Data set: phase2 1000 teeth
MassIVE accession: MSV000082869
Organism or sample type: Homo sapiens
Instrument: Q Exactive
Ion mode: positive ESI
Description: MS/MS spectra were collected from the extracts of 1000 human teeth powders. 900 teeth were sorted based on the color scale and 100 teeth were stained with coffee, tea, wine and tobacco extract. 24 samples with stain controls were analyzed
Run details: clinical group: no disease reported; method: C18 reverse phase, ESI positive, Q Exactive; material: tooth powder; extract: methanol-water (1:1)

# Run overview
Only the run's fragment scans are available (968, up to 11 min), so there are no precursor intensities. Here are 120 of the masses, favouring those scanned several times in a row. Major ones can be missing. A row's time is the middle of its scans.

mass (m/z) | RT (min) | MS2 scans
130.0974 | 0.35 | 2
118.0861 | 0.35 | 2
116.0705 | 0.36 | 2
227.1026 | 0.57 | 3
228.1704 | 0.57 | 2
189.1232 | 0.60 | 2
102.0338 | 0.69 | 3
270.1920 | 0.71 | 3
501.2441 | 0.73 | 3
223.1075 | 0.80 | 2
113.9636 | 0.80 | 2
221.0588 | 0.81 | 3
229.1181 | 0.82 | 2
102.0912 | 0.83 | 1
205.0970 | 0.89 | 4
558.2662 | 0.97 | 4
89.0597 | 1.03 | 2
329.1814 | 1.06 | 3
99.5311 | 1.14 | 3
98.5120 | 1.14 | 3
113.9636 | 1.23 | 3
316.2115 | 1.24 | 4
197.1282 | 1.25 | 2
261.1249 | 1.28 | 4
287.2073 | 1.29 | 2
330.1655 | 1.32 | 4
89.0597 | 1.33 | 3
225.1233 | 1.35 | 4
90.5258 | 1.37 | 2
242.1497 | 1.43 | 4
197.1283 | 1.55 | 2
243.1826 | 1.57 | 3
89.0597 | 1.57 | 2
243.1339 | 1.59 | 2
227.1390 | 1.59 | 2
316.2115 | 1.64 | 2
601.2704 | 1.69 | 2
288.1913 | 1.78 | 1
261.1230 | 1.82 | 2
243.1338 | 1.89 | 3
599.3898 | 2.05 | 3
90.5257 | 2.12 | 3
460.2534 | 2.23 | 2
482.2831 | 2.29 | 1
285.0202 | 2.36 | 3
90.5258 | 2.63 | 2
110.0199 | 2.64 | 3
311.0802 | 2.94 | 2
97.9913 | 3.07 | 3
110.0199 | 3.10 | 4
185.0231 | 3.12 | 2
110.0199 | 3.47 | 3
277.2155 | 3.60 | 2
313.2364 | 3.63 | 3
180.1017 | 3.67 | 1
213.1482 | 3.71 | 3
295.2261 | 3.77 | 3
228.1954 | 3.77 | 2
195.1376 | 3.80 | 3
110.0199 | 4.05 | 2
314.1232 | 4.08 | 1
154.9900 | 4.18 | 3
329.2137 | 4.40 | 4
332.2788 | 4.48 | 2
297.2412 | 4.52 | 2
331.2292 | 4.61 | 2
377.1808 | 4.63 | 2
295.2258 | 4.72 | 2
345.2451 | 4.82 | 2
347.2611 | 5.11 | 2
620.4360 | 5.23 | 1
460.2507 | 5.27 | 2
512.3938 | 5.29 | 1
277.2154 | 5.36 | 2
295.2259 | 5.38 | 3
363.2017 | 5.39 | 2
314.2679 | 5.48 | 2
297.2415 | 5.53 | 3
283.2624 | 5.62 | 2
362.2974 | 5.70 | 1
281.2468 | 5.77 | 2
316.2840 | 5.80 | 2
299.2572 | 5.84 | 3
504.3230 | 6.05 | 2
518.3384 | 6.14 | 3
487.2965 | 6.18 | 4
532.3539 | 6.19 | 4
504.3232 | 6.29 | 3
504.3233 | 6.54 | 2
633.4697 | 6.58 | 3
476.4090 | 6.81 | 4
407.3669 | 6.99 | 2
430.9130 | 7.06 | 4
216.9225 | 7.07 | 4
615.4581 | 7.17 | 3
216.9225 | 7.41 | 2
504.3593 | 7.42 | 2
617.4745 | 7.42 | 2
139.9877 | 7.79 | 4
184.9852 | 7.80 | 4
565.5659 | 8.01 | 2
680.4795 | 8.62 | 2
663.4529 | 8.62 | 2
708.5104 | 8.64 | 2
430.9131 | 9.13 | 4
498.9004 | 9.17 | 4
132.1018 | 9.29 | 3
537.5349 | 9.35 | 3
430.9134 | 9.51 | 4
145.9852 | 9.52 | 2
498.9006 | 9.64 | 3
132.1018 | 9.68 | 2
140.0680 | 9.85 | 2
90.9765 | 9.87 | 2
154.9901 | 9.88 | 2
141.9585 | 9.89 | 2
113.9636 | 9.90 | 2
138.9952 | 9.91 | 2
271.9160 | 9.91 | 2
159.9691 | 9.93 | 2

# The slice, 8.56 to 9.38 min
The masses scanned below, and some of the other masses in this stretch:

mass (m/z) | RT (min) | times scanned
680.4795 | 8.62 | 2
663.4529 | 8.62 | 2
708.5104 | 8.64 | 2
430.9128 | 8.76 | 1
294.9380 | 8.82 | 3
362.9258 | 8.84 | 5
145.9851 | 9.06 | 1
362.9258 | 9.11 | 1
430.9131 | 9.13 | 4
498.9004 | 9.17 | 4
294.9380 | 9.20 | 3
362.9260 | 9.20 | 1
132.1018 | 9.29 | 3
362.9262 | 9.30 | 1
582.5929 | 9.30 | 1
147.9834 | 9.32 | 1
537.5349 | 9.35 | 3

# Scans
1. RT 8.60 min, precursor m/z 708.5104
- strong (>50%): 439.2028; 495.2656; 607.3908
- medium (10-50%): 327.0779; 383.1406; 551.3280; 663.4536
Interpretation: Best ion formula, uncertain: C45H71ClNO3+. This scan alone may not settle the call.
Fragment ions:
- 327.0779 = C19H16ClO3+
- 383.1406 = C23H24ClO3+
- 439.2028 = C27H32ClO3+
- 495.2656 = C31H40ClO3+
- 551.3280 = C35H48ClO3+
- 607.3908 = C39H56ClO3+
- 663.4536 = C43H64ClO3+ (C2H7N lost)

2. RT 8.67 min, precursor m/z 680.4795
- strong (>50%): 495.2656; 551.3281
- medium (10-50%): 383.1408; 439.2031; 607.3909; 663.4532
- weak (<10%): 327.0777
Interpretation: Likely Tris(2,4-di-tert-butylphenyl)phosphate, CC(C)(C)c1ccc(OP(=O)(Oc2ccc(C(C)(C)C)cc2C(C)(C)C)Oc2ccc(C(C)(C)C)cc2C(C)(C)C)c(C(C)(C)C)c1 (C42H63O4P, [M+NH4]+).
Possible structures for C42H63O4P [M+NH4]+ (probability):
- Tris(2,4-di-tert-butylphenyl)phosphate, CC(C)(C)c1ccc(OP(=O)(Oc2ccc(C(C)(C)C)cc2C(C)(C)C)Oc2ccc(C(C)(C)C)cc2C(C)(C)C)c(C(C)(C)C)c1 0.84
- none of these 0.16
Fragment ions:
- 327.0777 = C18H16O4P+
- 383.1408 = C22H24O4P+
- 439.2031 = C26H32O4P+
- 495.2656 = C30H40O4P+
- 551.3281 = C34H48O4P+
- 607.3909 = C38H56O4P+ (C4H11N lost)
- 663.4532 = C42H64O4P+ (NH3 lost)

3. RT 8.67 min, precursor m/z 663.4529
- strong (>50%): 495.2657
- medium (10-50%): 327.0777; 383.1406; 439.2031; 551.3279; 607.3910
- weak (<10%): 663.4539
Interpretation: Appears at about the same time as scan 2, and the two masses fit one molecule, C42H63O4P, as [M+NH4]+ there and [M+H]+ here. Neutral formula C42H63O4P ([M+H]+); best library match Tris(2,4-di-tert-butylphenyl)phosphate, SMILES C(C)(C)(C)c1cc(C(C)(C)C)ccc1OP(=O)(Oc1ccc(C(C)(C)C)cc1C(C)(C)C)Oc1ccc(C(C)(C)C)cc1C(C)(C)C.
Fragment ions:
- 383.1406 = C22H24O4P+
- 439.2031 = C26H32O4P+
- 495.2657 = C30H40O4P+
- 551.3279 = C34H48O4P+
- 607.3910 = C38H56O4P+ (C4H8 lost)
- 663.4539 = C42H64O4P+ (precursor)

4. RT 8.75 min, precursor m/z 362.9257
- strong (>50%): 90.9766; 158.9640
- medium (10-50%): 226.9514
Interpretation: Likely salt cluster ion.

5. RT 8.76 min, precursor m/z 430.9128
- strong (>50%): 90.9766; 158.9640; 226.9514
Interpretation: Likely salt cluster ion.

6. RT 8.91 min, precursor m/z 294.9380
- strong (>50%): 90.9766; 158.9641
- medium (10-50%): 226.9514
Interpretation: Likely salt cluster ion.

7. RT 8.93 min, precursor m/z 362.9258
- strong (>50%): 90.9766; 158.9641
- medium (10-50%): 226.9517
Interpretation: Likely salt cluster ion.

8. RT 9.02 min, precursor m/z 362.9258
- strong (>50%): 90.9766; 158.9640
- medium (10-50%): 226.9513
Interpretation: Likely salt cluster ion.

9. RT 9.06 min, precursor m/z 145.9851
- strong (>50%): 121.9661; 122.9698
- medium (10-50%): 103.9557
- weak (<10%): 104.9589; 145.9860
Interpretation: Likely inorganic or metal-containing ion.

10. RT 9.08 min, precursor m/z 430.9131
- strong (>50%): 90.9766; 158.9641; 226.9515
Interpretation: Likely salt cluster ion.

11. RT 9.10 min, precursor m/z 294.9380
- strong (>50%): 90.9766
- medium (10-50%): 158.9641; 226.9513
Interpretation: Likely salt cluster ion.

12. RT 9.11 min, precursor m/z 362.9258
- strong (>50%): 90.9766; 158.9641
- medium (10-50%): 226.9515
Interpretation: Likely salt cluster ion.

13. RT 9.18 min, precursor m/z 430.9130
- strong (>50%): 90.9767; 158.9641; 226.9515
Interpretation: Likely salt cluster ion.

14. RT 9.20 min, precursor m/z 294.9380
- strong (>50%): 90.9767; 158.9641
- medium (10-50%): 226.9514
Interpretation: Likely salt cluster ion.

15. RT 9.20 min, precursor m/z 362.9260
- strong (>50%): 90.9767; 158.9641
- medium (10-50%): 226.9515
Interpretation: Likely salt cluster ion.

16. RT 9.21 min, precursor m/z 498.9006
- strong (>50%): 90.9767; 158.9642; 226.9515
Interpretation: Likely salt cluster ion.

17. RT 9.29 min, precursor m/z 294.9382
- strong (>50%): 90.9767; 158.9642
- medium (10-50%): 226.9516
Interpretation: Likely salt cluster ion.

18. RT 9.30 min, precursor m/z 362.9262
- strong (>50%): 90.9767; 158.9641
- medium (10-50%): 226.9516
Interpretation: Likely salt cluster ion.

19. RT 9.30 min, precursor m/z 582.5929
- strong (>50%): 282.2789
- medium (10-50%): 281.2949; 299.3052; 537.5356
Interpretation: Tentatively N-[2-(hexadecanoylamino)ethyl]octadecanamide, CCCCCCCCCCCCCCCCCC(=O)NCCNC(=O)CCCCCCCCCCCCCCC or a related isomer (C36H72N2O2, [M+NH4]+).
Fragment ions:
- 281.2949 = C18H37N2+
- 282.2789 = C18H36NO+
- 299.3052 = C18H39N2O+
- 537.5356 = C34H69N2O2+ (C2H7N lost)

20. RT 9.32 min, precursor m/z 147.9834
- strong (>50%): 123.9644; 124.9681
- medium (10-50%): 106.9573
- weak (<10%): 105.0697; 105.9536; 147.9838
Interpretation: Likely inorganic or metal-containing ion.

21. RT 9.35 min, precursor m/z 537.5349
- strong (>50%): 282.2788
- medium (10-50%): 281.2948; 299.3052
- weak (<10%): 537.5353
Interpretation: Likely N-[2-(hexadecanoylamino)ethyl]hexadecanamide, CCCCCCCCCCCCCCCC(=O)NCCNC(=O)CCCCCCCCCCCCCCC or a close isomer (C34H68N2O2, [M+H]+).
Fragment ions:
- 281.2948 = C18H37N2+
- 282.2788 = C18H36NO+
- 299.3052 = C18H39N2O+
- 537.5353 = C34H69N2O2+ (precursor)

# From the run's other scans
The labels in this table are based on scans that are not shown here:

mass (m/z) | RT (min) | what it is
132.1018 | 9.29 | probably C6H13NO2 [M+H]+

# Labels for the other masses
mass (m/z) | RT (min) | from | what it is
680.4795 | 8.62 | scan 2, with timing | probably [M+NH4]+ of the molecule that gives 663.4529 (putatively Tris(2,4-di-tert-butylphenyl)phosphate), usually a lab contaminant
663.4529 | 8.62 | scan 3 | putatively Tris(2,4-di-tert-butylphenyl)phosphate, C42H63O4P [M+H]+, usually a lab contaminant
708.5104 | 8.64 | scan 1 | tentatively C45H71ClNO3+
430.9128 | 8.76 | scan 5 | probably a salt cluster ion
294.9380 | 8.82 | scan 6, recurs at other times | probably a salt cluster ion (perhaps background, or a peak's tail)
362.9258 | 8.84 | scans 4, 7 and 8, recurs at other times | probably a salt cluster ion (perhaps background, or a peak's tail)
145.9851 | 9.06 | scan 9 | probably an inorganic or metal-containing ion
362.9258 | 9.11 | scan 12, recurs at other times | probably a salt cluster ion (perhaps background, or a peak's tail)
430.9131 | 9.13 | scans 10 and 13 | probably a salt cluster ion
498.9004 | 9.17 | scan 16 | probably a salt cluster ion
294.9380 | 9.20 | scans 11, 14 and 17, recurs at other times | probably a salt cluster ion (perhaps background, or a peak's tail)
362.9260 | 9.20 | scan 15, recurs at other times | probably a salt cluster ion (perhaps background, or a peak's tail)
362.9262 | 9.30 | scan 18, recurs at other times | probably a salt cluster ion (perhaps background, or a peak's tail)
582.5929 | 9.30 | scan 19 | tentatively N-[2-(hexadecanoylamino)ethyl]octadecanamide or an isomer, C36H72N2O2 [M+NH4]+, usually a lab contaminant
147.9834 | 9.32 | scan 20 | probably an inorganic or metal-containing ion
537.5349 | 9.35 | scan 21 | likely N-[2-(hexadecanoylamino)ethyl]hexadecanamide or an isomer, C34H68N2O2 [M+H]+, usually a lab contaminant

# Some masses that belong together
- At 8.62 min, 2 masses probably come from one molecule, putatively Tris(2,4-di-tert-butylphenyl)phosphate (C42H63O4P), usually a lab contaminant: 663.4529 [M+H]+ and 680.4795 [M+NH4]+.